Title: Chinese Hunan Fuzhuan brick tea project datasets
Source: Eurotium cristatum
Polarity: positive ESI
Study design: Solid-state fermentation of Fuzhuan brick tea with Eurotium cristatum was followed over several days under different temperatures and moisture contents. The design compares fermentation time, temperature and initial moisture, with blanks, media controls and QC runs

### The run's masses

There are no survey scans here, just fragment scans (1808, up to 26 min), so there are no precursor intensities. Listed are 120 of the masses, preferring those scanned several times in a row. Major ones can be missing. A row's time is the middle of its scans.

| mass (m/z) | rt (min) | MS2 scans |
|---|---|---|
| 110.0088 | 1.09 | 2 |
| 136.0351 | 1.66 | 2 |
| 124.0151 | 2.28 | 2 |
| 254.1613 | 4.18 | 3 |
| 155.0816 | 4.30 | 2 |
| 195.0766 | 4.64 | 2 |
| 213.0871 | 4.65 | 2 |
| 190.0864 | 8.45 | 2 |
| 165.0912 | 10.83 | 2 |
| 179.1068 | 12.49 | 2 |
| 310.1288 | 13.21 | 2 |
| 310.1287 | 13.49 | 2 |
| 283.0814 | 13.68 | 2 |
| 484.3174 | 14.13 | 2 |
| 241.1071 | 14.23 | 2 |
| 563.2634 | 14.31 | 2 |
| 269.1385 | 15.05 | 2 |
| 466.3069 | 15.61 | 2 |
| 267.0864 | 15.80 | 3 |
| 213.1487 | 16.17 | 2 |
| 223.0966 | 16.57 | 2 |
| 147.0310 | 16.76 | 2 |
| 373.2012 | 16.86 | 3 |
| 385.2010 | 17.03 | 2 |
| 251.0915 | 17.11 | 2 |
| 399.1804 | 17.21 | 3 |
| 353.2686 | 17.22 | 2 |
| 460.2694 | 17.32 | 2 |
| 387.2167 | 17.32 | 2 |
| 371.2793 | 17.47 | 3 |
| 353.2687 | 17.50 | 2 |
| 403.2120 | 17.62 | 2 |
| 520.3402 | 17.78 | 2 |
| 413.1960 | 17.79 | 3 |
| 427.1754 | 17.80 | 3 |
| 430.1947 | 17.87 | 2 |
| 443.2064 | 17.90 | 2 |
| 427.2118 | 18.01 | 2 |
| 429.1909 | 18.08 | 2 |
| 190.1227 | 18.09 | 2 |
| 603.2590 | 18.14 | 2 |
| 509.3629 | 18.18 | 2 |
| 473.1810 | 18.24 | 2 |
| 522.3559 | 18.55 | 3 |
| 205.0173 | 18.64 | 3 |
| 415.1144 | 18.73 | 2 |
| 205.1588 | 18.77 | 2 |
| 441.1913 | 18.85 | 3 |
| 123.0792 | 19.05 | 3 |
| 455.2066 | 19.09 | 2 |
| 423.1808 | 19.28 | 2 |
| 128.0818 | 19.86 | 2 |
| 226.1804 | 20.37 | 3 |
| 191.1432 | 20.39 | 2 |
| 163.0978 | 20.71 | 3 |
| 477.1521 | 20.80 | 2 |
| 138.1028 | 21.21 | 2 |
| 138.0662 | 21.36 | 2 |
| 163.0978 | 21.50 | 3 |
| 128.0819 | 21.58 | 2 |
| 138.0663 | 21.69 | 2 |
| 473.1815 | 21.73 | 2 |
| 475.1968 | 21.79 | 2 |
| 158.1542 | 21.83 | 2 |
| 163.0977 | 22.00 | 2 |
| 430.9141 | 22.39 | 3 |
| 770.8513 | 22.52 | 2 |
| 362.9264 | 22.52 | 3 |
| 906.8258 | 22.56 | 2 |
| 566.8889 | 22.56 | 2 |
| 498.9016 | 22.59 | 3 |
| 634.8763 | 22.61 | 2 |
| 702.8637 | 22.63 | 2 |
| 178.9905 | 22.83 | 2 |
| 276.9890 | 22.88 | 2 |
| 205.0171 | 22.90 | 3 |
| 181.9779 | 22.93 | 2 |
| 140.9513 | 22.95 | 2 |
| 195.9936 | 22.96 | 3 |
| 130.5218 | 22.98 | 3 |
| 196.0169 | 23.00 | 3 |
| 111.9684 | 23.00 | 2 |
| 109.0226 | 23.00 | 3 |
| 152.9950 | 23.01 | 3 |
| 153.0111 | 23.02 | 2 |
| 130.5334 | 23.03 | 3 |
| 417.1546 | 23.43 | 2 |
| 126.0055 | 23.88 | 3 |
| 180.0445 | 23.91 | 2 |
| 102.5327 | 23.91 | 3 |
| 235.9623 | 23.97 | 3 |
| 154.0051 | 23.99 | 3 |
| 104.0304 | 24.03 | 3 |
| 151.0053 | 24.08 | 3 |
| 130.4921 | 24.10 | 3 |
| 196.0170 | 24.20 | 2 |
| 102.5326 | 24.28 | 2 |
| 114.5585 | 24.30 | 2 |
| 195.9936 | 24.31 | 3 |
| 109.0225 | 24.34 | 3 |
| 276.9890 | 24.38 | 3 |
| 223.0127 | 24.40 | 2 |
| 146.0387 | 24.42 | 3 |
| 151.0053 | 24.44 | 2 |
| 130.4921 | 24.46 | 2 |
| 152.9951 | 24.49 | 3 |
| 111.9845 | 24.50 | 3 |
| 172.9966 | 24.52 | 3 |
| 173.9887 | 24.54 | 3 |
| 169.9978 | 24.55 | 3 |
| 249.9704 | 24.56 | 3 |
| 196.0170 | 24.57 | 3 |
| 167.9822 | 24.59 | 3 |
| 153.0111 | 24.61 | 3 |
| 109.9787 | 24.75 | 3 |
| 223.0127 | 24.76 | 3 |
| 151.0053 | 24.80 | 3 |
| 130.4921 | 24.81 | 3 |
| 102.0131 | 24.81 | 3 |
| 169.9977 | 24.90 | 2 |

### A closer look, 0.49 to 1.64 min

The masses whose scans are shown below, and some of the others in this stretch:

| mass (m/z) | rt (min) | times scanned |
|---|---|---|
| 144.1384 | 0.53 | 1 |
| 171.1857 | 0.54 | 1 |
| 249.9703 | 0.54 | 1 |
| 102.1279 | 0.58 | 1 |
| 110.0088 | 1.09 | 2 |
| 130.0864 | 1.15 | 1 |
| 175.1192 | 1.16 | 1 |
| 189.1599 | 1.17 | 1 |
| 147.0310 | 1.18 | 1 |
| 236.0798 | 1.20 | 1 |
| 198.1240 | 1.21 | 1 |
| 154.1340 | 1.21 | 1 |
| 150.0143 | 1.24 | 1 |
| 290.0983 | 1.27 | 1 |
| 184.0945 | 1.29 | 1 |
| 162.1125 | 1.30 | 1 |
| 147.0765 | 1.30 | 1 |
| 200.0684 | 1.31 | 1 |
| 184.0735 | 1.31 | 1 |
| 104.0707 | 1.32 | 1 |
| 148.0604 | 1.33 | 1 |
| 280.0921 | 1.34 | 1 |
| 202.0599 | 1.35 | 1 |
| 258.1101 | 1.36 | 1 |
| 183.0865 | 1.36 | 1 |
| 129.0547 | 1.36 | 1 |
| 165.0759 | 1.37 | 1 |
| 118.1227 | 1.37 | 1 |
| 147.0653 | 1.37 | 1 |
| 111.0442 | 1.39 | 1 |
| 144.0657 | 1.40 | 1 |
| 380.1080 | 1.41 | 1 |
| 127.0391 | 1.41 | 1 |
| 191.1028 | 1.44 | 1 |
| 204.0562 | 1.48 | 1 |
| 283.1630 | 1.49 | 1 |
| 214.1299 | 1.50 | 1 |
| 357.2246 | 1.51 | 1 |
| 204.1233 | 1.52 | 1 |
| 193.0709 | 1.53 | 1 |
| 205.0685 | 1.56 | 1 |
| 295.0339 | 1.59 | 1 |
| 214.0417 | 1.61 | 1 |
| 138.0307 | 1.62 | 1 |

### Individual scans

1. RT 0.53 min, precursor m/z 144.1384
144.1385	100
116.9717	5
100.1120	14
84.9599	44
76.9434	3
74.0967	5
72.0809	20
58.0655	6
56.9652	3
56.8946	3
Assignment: Ion formula C8H18NO+; adduct and structure open.

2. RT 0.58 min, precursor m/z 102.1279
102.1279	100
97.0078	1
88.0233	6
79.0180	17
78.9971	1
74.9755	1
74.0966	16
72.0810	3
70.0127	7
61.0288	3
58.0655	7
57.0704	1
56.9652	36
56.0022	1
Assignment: Ion formula probably C6H16N+. A better scan would help confirm this.

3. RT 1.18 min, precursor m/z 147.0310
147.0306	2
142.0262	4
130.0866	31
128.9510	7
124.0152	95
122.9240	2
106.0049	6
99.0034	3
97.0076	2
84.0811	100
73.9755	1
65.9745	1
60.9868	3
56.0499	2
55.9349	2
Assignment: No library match. No formula scored well.

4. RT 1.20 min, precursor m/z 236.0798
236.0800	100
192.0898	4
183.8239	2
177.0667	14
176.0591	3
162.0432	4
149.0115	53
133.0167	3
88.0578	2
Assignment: [M+K]+ of C9H15N3O2; best candidate, uncertain: Hercynine, C[N+](C)(C)C(Cc1cnc[nH]1)C(=O)[O-]. This ion alone may not settle the call.
Fragment ions:
  236.0800: C9H15KN3O2+ precursor
  192.0898: C8H15KN3+ (CO2 lost)
  176.0591: C7H11KN3+ (C2H4O2 lost)
  162.0432: C6H9KN3+ (C3H6O2 lost)
  149.0115: C5H6KN2O+ (C4H9NO lost)
  133.0167: C5H6KN2+ (C4H9NO2 lost)

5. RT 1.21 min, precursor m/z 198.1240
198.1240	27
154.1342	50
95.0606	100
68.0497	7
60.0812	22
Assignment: Appears at about the same time as scan 4, and the two masses fit one molecule, C9H15N3O2, as [M+K]+ there and [M+H]+ here. Likely Hercynine, C[N+](C)(C)C(Cc1cnc[nH]1)C(=O)[O-] (C9H15N3O2, [M+H]+). Likely class: Carboxylic acids and derivatives.
Fragment ions:
  198.1240: C9H16N3O2+ precursor
  154.1342: C8H16N3+ (CO2 lost)
  95.0606: C5H7N2+ (C4H9NO2 lost)
  68.0497: C4H6N+ (C5H10N2O2 lost)
  60.0812: C3H10N+ protonated trimethylamine
Candidates for C9H15N3O2 [M+H]+, with the chance of each:
  71% Hercynine, C[N+](C)(C)C(Cc1cnc[nH]1)C(=O)[O-]
  29% something else

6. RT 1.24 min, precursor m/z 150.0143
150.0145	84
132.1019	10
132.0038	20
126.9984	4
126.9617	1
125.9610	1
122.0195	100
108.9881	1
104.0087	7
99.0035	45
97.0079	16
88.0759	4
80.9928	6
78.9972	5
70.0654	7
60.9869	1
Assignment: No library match. No formula scored well. Neutral losses: H2O to 132.0038, CO to 122.0195.

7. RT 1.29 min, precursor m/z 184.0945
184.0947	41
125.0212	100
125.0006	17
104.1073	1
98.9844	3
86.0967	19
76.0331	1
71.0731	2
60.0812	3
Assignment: [M+Na]+ of C7H15NO3; best candidate, uncertain: Carnitine, C[N+](C)(C)CC(O)CC(=O)O.
Fragment ions:
  184.0947: C7H15NNaO3+ precursor
  125.0212: C4H6NaO3+ (C3H9N lost)
  86.0967: C5H12N+ (C2H3NaO3 lost)
Candidates for C7H16NO3 [M+Na]+, with the chance of each:
  64% Carnitine, C[N+](C)(C)CC(O)CC(=O)O
  36% something else

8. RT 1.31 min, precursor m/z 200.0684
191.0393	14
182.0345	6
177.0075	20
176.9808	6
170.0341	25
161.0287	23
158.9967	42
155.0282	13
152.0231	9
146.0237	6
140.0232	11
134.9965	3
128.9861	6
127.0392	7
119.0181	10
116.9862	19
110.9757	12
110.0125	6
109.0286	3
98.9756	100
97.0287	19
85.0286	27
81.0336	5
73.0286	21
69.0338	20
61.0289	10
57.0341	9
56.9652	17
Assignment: Comes out with scan 7, and together they fit one molecule, C7H15NO3, as [M+Na]+ there and [M+K]+ here. The ion is then C7H15KNO3+.

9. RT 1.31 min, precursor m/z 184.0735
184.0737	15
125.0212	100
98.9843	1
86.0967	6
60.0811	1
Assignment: Ion formula probably C5H15NO4P+. Some main peaks are unassigned, so the spectrum may be mixed.

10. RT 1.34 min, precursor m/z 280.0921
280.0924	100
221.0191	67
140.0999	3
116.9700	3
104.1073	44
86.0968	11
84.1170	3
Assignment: [M+Na]+ of C8H20NO6P: Glycero-3-phosphocholine, C[N+](C)(C)CCOP(=O)([O-])OCC(O)CO.
Fragment ions:
  280.0924: C8H20NNaO6P+ precursor
  221.0191: C5H11NaO6P+ (piece *CCOP(=O)([O-])OCC(O)CO)
  104.1073: C5H14NO+ choline
  86.0968: C5H12N+ (C3H8NaO6P lost)
Candidates for C8H20NO6P [M+Na]+, with the chance of each:
  98% Glycero-3-phosphocholine, C[N+](C)(C)CCOP(=O)([O-])OCC(O)CO
  2% something else

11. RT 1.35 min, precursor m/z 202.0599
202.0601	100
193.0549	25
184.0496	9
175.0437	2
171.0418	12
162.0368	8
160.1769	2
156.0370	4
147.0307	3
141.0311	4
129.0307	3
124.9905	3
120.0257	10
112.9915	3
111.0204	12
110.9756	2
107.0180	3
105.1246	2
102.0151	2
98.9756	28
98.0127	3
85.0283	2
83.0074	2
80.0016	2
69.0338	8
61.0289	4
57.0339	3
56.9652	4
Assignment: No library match. No formula scored well. Neutral losses: H2O to 184.0496. Fragments with one fitting formula: 85.0283 C4H5O2+, 69.0338 C4H5O+, 61.0289 C2H5O2+, 57.0339 C3H5O+.

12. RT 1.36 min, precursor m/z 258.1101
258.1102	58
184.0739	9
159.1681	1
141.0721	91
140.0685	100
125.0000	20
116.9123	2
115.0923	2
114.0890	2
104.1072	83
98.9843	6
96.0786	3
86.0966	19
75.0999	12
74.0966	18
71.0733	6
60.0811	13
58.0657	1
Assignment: Elutes with scan 10, and together they fit one molecule, C8H20NO6P, as [M+Na]+ there and [M+H]+ here. The ion is then C8H21NO6P+.

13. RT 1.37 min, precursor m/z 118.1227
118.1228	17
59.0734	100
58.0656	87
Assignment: C6H16NO+; most likely C6H15NO as [M+H]+. No structure assigned.
Fragment ions:
  118.1228: C6H16NO+ precursor
  58.0656: C3H8N+ (C3H8O lost)
Candidates for C6H16NO [M]+, with the chance of each:
  12% 2-methylcholine, CC(O)C[N+](C)(C)C
  4% 3-hydroxypropyl(trimethyl)azanium, C[N+](C)(C)CCCO
  84% something else

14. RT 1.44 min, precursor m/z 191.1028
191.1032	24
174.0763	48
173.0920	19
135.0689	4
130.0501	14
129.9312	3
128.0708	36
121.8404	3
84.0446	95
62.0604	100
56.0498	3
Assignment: [M+H]+ of C7H14N2O4; best candidate, uncertain: n5-(2-hydroxyethyl)-l-glutamine, NC(CCC(=O)NCCO)C(=O)O.
Fragment ions:
  191.1032: C7H15N2O4+ precursor
  174.0763: C7H12NO4+ (NH3 lost)
  173.0920: C7H13N2O3+ (H2O lost)
  130.0501: C5H8NO3+ (C2H7NO lost)
  128.0708: C6H10NO2+ (CH5NO2 lost)
  84.0446: C4H6NO+ (C3H9NO3 lost)
  62.0604: C2H8NO+ (C5H7NO3 lost)
Candidates for C7H14N2O4 [M+H]+, with the chance of each:
  64% n5-(2-hydroxyethyl)-l-glutamine, NC(CCC(=O)NCCO)C(=O)O
  12% 2-amino-5-(2-aminoethoxy)-5-oxopentanoic acid, NCCOC(=O)CCC(N)C(=O)O
  24% something else

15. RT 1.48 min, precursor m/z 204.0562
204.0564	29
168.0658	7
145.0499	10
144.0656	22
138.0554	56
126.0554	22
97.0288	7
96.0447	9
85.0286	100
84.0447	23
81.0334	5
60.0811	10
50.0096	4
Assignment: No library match. No formula scored well. Fragments with one fitting formula: 144.0656 C6H10NO3+, 126.0554 C6H8NO2+.

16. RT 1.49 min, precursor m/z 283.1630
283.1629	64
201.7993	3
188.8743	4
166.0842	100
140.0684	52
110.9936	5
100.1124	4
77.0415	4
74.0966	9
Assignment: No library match. Tentative formulas, best first: C12H24N2NaO4+ 0.08. Fragments with one fitting formula: 74.0966 C4H12N+.

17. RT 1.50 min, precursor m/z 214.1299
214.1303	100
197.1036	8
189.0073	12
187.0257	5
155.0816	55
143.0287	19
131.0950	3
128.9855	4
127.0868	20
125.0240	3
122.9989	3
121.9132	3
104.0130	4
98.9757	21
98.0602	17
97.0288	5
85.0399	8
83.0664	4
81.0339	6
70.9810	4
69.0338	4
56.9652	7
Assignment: Ion formula probably C8H16N5O2+.
Fragment ions:
  214.1303: C8H16N5O2+ precursor
  197.1036: C8H13N4O2+ (NH3 lost)
  155.0816: C7H11N2O2+ (CH5N3 lost)
  127.0868: C6H11N2O+ (C2H5N3O lost)
  98.0602: C5H8NO+ (C3H8N4O lost)
  97.0288: C5H5O2+ (C3H11N5 lost)
  85.0399: C3H5N2O+ (C5H11N3O lost)
  81.0339: C5H5O+ (C3H11N5O lost)
  69.0338: C4H5O+ (C4H11N5O lost)

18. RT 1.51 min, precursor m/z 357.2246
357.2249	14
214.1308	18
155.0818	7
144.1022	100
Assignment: C15H29N6O4+; most likely C15H28N6O4 as [M+H]+. No structure assigned.
Fragment ions:
  357.2249: C15H29N6O4+ precursor
  214.1308: C8H16N5O2+ (C7H13NO2 lost)
  155.0818: C7H11N2O2+
  144.1022: C7H14NO2+
Candidates for C15H28N6O4 [M+H]+, with the chance of each:
  10% CCOC(=O)C1CCCN1C(=O)C(CCCNC(=N)N)NC(=O)CN (in silico)
  90% something else

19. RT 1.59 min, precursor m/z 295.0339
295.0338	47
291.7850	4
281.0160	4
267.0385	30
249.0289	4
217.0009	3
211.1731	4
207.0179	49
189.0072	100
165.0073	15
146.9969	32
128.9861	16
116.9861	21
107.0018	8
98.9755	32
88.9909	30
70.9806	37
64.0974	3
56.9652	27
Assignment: Reads as calcium adduct ion (CaC8H15O9+).

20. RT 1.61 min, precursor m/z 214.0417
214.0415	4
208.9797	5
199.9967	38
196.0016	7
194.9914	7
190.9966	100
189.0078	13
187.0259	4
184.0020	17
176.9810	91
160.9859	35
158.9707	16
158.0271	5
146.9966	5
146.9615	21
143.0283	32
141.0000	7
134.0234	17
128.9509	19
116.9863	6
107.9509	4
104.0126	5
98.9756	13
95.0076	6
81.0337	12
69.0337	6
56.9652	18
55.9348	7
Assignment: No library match. No formula scored well.

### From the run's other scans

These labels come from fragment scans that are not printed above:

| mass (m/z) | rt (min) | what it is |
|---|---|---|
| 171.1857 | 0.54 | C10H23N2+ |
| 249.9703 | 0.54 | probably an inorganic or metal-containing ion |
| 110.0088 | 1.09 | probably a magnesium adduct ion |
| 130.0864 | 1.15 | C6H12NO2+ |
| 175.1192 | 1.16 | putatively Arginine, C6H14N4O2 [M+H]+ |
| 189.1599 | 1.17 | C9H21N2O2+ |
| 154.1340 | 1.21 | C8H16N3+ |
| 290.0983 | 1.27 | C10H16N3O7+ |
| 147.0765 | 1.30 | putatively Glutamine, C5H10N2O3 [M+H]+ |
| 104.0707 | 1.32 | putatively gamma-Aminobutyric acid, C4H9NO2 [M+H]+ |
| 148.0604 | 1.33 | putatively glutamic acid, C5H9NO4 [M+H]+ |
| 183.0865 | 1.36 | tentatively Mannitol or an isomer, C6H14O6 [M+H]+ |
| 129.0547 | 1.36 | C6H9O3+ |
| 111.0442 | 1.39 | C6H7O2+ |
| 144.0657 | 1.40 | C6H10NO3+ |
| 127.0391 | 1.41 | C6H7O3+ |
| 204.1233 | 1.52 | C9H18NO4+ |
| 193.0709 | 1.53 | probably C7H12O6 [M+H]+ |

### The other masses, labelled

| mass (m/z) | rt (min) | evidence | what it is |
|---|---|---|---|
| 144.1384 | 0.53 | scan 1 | probably C8H18NO+ |
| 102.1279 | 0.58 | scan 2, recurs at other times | tentatively C6H16N+ (perhaps background, or a peak's tail) |
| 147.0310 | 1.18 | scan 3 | no label |
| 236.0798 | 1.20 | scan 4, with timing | probably [M+K]+ of the molecule that gives 198.1240 (likely Hercynine) |
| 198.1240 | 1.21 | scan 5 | likely Hercynine, C9H15N3O2 [M+H]+ |
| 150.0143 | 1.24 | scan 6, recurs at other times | no label (perhaps background, or a peak's tail) |
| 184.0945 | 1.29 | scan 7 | tentatively Carnitine, C7H15NO3 [M+Na]+ |
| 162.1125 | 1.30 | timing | probably [M+H]+ of the molecule that gives 184.0945 (tentatively Carnitine) |
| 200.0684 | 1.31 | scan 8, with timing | probably [M+K]+ of the molecule that gives 184.0945 (tentatively Carnitine) |
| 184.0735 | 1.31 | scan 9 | tentatively C5H15NO4P+ (the spectrum may be mixed) |
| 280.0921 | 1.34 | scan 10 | Glycero-3-phosphocholine, C8H20NO6P [M+Na]+ |
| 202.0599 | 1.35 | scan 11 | no label |
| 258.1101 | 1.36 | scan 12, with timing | probably [M+H]+ of the molecule that gives 280.0921 (Glycero-3-phosphocholine) |
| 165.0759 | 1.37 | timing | probably [M+H-H2O]+ of the molecule that gives 183.0865 (tentatively Mannitol or an isomer) |
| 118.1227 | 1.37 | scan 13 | probably C6H15NO [M+H]+ |
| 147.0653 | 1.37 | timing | probably [M+H-2H2O]+ of the molecule that gives 183.0865 (tentatively Mannitol or an isomer) |
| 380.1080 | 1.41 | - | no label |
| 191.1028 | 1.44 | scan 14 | tentatively n5-(2-hydroxyethyl)-l-glutamine, C7H14N2O4 [M+H]+ |
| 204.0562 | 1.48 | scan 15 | no label |
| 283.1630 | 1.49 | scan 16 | no label |
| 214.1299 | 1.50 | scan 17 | tentatively C8H16N5O2+ |
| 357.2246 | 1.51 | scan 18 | probably C15H28N6O4 [M+H]+ |
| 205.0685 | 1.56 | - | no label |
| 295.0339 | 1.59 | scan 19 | probably a calcium adduct ion |
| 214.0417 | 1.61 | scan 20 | no label |
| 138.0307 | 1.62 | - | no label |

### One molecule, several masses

- At 1.21 min, 2 masses probably come from one molecule, likely Hercynine (C9H15N3O2): 198.1240 [M+H]+ and 236.0798 [M+K]+.
- At 1.29 min, 3 masses probably come from one molecule, tentatively Carnitine (C7H15NO3): 184.0945 [M+Na]+, 162.1125 [M+H]+ and 200.0684 [M+K]+.
- At 1.34 min, 2 masses probably come from one molecule, Glycero-3-phosphocholine (C8H20NO6P): 280.0921 [M+Na]+ and 258.1101 [M+H]+.
- At 1.36 min, 3 masses probably come from one molecule, tentatively Mannitol or an isomer (C6H14O6): 183.0865 [M+H]+, 165.0759 [M+H-H2O]+ and 147.0653 [M+H-2H2O]+.